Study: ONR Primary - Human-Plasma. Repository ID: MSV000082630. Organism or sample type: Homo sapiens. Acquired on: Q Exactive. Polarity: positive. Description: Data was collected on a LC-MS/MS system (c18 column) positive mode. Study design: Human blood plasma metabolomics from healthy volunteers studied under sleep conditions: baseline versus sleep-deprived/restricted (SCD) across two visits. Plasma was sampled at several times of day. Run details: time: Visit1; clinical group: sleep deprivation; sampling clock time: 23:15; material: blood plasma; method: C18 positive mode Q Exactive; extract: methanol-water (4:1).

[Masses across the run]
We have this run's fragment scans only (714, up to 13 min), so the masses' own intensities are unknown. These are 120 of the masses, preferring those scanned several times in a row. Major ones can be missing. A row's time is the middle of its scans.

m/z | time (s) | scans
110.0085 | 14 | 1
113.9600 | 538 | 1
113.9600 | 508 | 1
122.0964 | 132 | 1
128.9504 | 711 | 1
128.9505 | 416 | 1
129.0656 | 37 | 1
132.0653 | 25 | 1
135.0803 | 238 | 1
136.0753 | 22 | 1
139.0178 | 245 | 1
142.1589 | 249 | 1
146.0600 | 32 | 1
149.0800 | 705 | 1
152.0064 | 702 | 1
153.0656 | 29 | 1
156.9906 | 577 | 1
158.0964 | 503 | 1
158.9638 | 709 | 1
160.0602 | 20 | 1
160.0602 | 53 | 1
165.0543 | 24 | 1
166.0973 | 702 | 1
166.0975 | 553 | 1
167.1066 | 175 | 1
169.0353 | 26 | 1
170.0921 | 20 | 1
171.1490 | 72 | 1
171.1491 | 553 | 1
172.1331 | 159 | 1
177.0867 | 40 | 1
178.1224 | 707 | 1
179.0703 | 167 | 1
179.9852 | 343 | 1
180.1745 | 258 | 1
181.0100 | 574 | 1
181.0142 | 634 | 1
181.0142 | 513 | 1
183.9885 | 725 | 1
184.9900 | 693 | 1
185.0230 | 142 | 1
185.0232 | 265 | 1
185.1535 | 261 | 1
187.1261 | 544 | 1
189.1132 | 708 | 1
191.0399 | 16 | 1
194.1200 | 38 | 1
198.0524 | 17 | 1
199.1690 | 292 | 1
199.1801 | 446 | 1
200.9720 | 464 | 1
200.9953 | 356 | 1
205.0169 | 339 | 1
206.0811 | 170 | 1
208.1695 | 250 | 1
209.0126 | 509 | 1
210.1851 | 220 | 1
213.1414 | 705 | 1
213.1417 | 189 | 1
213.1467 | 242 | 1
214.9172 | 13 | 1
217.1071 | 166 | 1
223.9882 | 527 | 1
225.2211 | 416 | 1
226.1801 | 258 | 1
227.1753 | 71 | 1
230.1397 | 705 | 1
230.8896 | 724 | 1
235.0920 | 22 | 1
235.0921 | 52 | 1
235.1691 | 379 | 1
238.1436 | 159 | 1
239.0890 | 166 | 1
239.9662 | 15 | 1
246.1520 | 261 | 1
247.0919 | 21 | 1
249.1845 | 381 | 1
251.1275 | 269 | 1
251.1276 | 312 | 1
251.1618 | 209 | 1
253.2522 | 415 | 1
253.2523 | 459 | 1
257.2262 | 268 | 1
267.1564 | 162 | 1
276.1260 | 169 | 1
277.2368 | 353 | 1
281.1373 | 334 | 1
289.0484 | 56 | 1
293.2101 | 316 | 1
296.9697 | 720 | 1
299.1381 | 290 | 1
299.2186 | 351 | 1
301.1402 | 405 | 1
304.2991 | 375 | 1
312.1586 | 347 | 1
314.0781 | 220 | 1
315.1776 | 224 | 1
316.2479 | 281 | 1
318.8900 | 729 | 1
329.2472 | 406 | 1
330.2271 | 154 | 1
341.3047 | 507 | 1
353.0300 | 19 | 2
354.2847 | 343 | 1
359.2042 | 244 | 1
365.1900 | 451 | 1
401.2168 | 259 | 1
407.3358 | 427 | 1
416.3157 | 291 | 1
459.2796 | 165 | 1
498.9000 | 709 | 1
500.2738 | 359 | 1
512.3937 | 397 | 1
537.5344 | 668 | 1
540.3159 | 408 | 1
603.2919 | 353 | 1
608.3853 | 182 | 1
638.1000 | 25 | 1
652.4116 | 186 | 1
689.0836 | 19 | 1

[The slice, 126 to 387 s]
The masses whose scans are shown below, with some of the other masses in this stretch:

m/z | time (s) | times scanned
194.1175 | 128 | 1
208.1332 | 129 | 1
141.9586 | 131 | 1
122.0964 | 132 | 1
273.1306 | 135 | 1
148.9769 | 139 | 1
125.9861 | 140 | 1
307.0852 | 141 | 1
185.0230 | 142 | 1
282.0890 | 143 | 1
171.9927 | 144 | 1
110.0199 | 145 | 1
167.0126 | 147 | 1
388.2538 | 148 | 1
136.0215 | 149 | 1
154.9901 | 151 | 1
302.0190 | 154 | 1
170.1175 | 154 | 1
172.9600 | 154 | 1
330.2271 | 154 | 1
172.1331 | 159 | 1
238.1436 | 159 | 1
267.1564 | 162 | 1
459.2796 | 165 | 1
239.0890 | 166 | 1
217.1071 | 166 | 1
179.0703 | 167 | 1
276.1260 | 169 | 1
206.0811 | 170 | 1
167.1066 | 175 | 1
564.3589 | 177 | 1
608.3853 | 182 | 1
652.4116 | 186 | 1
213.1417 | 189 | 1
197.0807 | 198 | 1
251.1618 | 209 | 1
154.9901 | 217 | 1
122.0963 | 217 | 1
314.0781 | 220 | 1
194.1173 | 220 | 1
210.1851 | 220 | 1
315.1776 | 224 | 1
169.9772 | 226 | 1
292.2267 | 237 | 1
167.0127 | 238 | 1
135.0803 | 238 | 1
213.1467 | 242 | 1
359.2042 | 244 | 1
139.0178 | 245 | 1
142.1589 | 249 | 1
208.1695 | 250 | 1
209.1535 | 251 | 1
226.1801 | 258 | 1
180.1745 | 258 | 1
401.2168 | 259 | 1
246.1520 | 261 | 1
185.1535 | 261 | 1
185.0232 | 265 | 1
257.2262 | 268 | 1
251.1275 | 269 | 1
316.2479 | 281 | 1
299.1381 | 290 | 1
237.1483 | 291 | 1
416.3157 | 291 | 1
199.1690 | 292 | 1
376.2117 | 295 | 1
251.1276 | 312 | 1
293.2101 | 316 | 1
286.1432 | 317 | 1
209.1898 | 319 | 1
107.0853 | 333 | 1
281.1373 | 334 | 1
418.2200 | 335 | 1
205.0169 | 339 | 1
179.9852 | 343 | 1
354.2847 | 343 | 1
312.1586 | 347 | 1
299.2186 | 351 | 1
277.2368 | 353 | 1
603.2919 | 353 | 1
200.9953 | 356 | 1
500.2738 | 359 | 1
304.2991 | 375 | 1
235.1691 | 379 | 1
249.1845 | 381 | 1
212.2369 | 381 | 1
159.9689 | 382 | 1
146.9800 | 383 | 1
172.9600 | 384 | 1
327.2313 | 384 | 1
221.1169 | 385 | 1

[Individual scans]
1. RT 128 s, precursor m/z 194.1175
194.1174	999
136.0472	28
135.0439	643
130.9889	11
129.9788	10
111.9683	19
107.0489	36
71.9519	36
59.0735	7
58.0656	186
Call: Mass differences fit C3H9N to 135.0439. [M]+ of C11H16NO2; a weak lead is (4-carboxyphenyl)methyl-trimethylazanium, C[N+](C)(C)Cc1ccc(C(=O)O)cc1 or something close to it. Confidence 0.52.
Ranked candidates for C11H16NO2 [M]+: 0.40 (4-carboxyphenyl)methyl-trimethylazanium, C[N+](C)(C)Cc1ccc(C(=O)O)cc1 | 0.06 (3-carboxyphenyl)methyl-trimethylazanium, C[N+](C)(C)Cc1cccc(C(=O)O)c1 | 0.54 none of these

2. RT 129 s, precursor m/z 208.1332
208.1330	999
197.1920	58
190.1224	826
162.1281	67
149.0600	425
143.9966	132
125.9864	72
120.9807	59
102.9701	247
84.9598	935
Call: Mass differences fit H2O to 190.1224, C3H9N to 149.0600. Ion formula C12H18NO2+; adduct and structure open. A better scan would help confirm this.

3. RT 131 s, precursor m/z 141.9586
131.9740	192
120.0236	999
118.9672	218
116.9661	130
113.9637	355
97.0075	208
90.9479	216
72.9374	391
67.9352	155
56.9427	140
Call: Likely inorganic or metal-containing ion. Confidence 0.80.

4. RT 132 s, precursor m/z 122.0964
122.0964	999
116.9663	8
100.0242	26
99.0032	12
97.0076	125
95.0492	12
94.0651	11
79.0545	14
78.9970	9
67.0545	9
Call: Fragments: 94.0651 C6H8N+, 79.0545 C6H7+, 67.0545 C5H7+. Best ion formula, uncertain: C8H12N+.

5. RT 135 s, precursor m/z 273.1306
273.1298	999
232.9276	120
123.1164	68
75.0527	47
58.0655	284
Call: Likely inorganic or metal-containing ion. A better scan would help confirm this. Confidence 0.78.

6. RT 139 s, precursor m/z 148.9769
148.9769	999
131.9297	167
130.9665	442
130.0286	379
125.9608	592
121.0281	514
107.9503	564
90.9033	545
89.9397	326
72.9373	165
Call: Likely inorganic or metal-containing ion. Confidence 0.80.

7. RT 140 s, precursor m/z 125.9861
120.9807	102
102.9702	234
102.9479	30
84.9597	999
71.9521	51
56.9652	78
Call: Reads as calcium adduct ion (CaC3H4NO2+). Confidence 0.65.

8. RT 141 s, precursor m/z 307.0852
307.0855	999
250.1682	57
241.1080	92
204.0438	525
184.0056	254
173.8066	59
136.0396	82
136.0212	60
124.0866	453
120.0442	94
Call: Likely Cc1cc(C)nc(NS(=O)(=O)c2ccc(NC=O)cc2)n1 (C13H14N4O3S, [M+H]+). Confidence 0.70. Likely class: Benzene and substituted derivatives.
Ranked candidates for C13H14N4O3S [M+H]+: 0.70 Cc1cc(C)nc(NS(=O)(=O)c2ccc(NC=O)cc2)n1 | 0.30 none of these

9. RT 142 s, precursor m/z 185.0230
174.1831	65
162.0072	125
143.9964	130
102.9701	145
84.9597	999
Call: Reads as calcium adduct ion (CaC5H9N2O3+). A better scan would help confirm this. Confidence 0.91.

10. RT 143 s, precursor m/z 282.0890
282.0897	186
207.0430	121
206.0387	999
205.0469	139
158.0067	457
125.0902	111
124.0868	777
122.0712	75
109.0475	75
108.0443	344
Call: By mass alone: 124.0868 C6H10N3+, 122.0712 C6H8N3+, 108.0443 C6H6NO+. No formula scored well. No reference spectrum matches.

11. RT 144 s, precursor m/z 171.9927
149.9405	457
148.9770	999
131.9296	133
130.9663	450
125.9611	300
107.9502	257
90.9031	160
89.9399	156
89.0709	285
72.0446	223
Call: Likely inorganic or metal-containing ion. Confidence 0.80.

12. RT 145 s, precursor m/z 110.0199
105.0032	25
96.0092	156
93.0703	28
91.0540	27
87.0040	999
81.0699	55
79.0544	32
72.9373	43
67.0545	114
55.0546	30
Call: Likely inorganic or metal-containing ion. A better scan would help confirm this. Confidence 0.90.

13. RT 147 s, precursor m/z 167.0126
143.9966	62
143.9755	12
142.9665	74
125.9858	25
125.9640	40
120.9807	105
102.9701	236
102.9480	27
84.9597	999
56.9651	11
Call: Likely inorganic or metal-containing ion. Confidence 0.80.

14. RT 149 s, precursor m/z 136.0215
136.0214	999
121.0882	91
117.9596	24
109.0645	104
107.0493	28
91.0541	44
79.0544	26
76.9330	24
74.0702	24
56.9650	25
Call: No formula scored well. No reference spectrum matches.

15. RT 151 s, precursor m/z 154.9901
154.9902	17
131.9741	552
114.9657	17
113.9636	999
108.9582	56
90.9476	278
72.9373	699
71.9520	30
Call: Likely inorganic or metal-containing ion. Confidence 0.80.

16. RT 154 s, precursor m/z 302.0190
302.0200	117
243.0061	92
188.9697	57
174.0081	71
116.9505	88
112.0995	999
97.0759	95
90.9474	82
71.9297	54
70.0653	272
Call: By mass alone: 97.0759 C5H9N2+, 70.0653 C4H8N+. Possible markers: 70.0653 (proline immonium). No formula scored well. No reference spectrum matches.

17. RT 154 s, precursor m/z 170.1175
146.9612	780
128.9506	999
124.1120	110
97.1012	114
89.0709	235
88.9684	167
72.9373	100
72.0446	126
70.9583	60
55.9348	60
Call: Mass differences fit CH2O2 to 124.1120. Fragments: 124.1120 C8H14N+, 97.1012 C7H13+, 72.0446 C3H6NO+. Ion formula C9H16NO2+; adduct and structure open. Much of the strong signal is not assigned to this ion.

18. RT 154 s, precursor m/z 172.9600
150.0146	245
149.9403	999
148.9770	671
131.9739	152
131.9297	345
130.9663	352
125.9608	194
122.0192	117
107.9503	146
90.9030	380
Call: Likely inorganic or metal-containing ion. Confidence 0.80.

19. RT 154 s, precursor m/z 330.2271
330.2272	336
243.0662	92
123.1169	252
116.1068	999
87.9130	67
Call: Assigned ions: 123.1169 C9H15+, 116.1068 C6H14NO+. Best ion formula, uncertain: C17H32NO5+. Confidence 0.76.

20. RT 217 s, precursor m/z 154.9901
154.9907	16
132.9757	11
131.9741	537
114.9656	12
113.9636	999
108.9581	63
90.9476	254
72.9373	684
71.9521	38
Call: Likely inorganic or metal-containing ion. Confidence 0.80.

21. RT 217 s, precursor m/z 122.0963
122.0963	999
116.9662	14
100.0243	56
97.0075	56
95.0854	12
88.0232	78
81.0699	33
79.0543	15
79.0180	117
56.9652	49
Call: Mass differences fit HCN to 95.0854. Best ion formula, uncertain: C8H12N+.

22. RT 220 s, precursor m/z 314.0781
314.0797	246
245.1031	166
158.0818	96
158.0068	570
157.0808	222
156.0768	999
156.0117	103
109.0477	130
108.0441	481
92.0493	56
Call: By mass alone: 156.0768 C6H10N3O2+, 108.0441 C6H6NO+, 92.0493 C6H6N+. No formula scored well. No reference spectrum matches.

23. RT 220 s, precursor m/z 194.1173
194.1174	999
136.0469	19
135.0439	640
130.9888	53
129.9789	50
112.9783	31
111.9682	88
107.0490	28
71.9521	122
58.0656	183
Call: Mass differences fit C3H9N to 135.0439. Assigned product ions: 135.0439 C8H7O2+, 58.0656 C3H8N+. Ion C11H16NO2+, likely [M]+ of C11H16NO2; structure open. Confidence 0.81.
Ranked candidates for C11H16NO2 [M]+: 0.48 (4-carboxyphenyl)methyl-trimethylazanium, C[N+](C)(C)Cc1ccc(C(=O)O)cc1 | 0.03 (3-carboxyphenyl)methyl-trimethylazanium, C[N+](C)(C)Cc1cccc(C(=O)O)c1 | 0.49 none of these

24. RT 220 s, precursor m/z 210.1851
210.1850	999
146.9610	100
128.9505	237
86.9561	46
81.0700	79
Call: Ion formula C13H24NO+; adduct and structure open. A better scan would help confirm this.

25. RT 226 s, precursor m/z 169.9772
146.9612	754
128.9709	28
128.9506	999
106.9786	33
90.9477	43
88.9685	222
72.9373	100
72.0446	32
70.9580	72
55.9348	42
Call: Likely inorganic or metal-containing ion. Confidence 0.80.

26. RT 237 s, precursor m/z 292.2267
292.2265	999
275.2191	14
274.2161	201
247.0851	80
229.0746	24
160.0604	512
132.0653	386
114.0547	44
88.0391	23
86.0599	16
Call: Mass differences fit H2O to 274.2161. Peaks explained: 274.2161 C18H28NO+, 114.0547 C5H8NO2+. Best ion formula, uncertain: C18H30NO2+.

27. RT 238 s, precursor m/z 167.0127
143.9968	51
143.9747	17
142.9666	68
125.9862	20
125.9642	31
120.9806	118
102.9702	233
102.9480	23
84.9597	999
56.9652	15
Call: Likely inorganic or metal-containing ion. Confidence 0.80.

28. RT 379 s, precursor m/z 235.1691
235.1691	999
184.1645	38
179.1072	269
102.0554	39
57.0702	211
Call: Mass differences fit C4H8 to 179.1072. Assigned ions: 179.1072 C11H15O2+, 57.0702 C4H9+. Ion C15H23O2+, likely [M+H]+ of C15H22O2; structure open. Confidence 0.84.
Ranked candidates for C15H22O2 [M+H]+: 0.33 3,5-Ditert-butyl-4-hydroxybenzaldehyde, CC(C)(C)c1cc(C=O)cc(C(C)(C)C)c1O | 0.09 3,5-Di-tert-butylsalicylaldehyde, CC(C)(C)c1cc(C=O)c(O)c(C(C)(C)C)c1 | 0.08 1-(4-butoxyphenyl)pentan-1-one, CCCCOc1ccc(C(=O)CCCC)cc1 | 0.50 none of these

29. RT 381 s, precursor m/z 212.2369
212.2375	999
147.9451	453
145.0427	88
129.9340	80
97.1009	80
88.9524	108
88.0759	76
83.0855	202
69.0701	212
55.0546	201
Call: Ion formula C14H30N+; adduct and structure open.

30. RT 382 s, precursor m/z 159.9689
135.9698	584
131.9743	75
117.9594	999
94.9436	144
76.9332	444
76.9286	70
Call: Likely inorganic or metal-containing ion. Confidence 0.80.

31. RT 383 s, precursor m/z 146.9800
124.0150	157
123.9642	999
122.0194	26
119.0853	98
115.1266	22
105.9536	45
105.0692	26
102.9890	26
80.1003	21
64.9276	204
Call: Likely inorganic or metal-containing ion. A better scan would help confirm this. Confidence 0.78.

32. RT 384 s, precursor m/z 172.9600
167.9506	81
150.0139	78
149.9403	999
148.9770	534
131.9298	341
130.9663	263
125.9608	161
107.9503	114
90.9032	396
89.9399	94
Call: Likely inorganic or metal-containing ion. Confidence 0.80.

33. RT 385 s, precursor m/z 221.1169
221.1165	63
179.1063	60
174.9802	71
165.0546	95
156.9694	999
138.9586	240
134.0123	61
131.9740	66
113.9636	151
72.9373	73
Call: Fragment formulas: 179.1063 C11H15O2+, 165.0546 C9H9O3+. Ion C13H17O3+, likely [M+H]+ of C13H16O3; structure open. Much of the strong signal is not assigned to this ion.

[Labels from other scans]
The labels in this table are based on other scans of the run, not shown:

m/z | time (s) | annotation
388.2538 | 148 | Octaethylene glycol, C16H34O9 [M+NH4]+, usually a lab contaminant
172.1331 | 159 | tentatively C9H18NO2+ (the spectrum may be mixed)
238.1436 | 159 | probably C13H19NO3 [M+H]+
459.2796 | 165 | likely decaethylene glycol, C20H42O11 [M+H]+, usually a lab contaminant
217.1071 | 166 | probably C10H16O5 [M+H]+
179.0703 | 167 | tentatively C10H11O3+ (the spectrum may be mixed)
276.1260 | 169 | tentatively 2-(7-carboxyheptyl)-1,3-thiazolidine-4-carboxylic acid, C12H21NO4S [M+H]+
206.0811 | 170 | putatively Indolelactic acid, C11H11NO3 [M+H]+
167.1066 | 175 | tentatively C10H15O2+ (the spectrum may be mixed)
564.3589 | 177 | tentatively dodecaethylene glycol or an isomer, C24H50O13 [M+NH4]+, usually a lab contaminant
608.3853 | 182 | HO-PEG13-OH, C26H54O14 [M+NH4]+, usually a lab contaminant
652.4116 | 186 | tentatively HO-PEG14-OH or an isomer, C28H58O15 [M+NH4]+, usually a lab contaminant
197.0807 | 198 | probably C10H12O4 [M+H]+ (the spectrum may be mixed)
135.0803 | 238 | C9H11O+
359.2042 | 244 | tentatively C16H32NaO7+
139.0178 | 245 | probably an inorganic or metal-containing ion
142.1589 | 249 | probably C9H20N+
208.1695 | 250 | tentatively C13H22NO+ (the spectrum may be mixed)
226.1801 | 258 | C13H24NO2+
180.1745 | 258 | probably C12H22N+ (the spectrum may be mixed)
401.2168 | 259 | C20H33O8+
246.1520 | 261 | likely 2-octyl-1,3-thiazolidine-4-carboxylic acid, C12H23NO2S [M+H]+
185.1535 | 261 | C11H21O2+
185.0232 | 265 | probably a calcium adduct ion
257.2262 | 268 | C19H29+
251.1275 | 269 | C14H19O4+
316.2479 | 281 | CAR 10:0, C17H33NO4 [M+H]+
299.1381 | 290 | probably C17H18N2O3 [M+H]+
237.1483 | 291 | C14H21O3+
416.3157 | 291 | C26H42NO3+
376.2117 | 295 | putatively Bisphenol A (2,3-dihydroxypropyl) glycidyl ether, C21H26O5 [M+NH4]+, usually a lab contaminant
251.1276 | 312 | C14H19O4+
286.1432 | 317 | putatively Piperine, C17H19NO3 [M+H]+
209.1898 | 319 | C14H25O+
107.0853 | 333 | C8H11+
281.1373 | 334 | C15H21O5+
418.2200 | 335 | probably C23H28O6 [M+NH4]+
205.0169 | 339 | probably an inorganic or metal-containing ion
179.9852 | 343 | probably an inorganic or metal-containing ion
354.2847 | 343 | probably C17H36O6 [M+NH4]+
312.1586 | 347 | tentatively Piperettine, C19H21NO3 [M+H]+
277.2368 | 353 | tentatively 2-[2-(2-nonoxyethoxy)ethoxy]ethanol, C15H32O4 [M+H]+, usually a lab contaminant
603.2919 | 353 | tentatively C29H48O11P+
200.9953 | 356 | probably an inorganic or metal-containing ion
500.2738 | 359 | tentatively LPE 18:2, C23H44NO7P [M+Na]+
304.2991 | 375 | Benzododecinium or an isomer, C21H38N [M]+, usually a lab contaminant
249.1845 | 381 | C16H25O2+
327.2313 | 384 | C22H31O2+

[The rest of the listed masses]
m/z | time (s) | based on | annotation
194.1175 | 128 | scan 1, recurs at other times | tentatively (4-carboxyphenyl)methyl-trimethylazanium or an isomer, C11H16NO2 [M]+, usually a lab contaminant (perhaps background, or a peak's tail)
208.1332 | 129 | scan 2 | probably C12H18NO2+
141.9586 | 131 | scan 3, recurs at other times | probably an inorganic or metal-containing ion (perhaps background, or a peak's tail)
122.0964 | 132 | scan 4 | tentatively C8H12N+
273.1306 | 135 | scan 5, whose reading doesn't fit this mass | not assigned
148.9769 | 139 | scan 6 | probably an inorganic or metal-containing ion
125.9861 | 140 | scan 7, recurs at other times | probably a calcium adduct ion (perhaps background, or a peak's tail)
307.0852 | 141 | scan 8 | likely Cc1cc(C)nc(NS(=O)(=O)c2ccc(NC=O)cc2)n1, C13H14N4O3S [M+H]+
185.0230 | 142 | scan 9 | probably a calcium adduct ion
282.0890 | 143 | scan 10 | not assigned
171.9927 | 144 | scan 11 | probably an inorganic or metal-containing ion
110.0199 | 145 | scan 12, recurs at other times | probably an inorganic or metal-containing ion (perhaps background, or a peak's tail)
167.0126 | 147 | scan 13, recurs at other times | probably an inorganic or metal-containing ion (perhaps background, or a peak's tail)
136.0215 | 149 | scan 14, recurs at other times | not assigned (perhaps background, or a peak's tail)
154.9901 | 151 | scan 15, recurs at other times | probably an inorganic or metal-containing ion (perhaps background, or a peak's tail)
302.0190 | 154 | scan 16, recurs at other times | not assigned (perhaps background, or a peak's tail)
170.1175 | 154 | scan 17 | probably C9H16NO2+ (the spectrum may be mixed)
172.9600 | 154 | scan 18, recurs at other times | probably an inorganic or metal-containing ion (perhaps background, or a peak's tail)
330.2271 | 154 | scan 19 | tentatively C17H32NO5+
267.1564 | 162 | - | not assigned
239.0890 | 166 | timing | probably [M+Na]+ of the molecule that gives 217.1071 (C10H16O5)
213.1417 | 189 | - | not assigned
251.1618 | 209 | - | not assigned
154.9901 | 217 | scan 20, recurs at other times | probably an inorganic or metal-containing ion (perhaps background, or a peak's tail)
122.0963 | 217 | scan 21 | tentatively C8H12N+
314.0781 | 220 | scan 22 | not assigned
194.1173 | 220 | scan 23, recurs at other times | probably C11H16NO2 [M]+ (perhaps background, or a peak's tail)
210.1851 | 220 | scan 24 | probably C13H24NO+
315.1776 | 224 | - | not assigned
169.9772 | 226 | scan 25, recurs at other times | probably an inorganic or metal-containing ion (perhaps background, or a peak's tail)
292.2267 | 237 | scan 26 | tentatively C18H30NO2+
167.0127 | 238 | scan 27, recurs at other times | probably an inorganic or metal-containing ion (perhaps background, or a peak's tail)
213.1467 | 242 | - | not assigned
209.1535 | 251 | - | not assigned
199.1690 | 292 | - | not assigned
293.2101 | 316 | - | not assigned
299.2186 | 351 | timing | probably [M+Na]+ of the molecule that gives 277.2368 (tentatively 2-[2-(2-nonoxyethoxy)ethoxy]ethanol), usually a lab contaminant
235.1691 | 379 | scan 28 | probably C15H22O2 [M+H]+
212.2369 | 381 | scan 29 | probably C14H30N+
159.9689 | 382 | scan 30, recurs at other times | probably an inorganic or metal-containing ion (perhaps background, or a peak's tail)
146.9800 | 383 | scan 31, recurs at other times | probably an inorganic or metal-containing ion (perhaps background, or a peak's tail)
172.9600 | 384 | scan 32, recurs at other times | probably an inorganic or metal-containing ion (perhaps background, or a peak's tail)
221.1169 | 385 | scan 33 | probably C13H16O3 [M+H]+ (the spectrum may be mixed)

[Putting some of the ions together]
- At 166 s, 2 masses probably come from one molecule, C10H16O5: 217.1071 [M+H]+ and 239.0890 [M+Na]+.
- At 353 s, 2 masses probably come from one molecule, tentatively 2-[2-(2-nonoxyethoxy)ethoxy]ethanol (C15H32O4), usually a lab contaminant: 277.2368 [M+H]+ and 299.2186 [M+Na]+.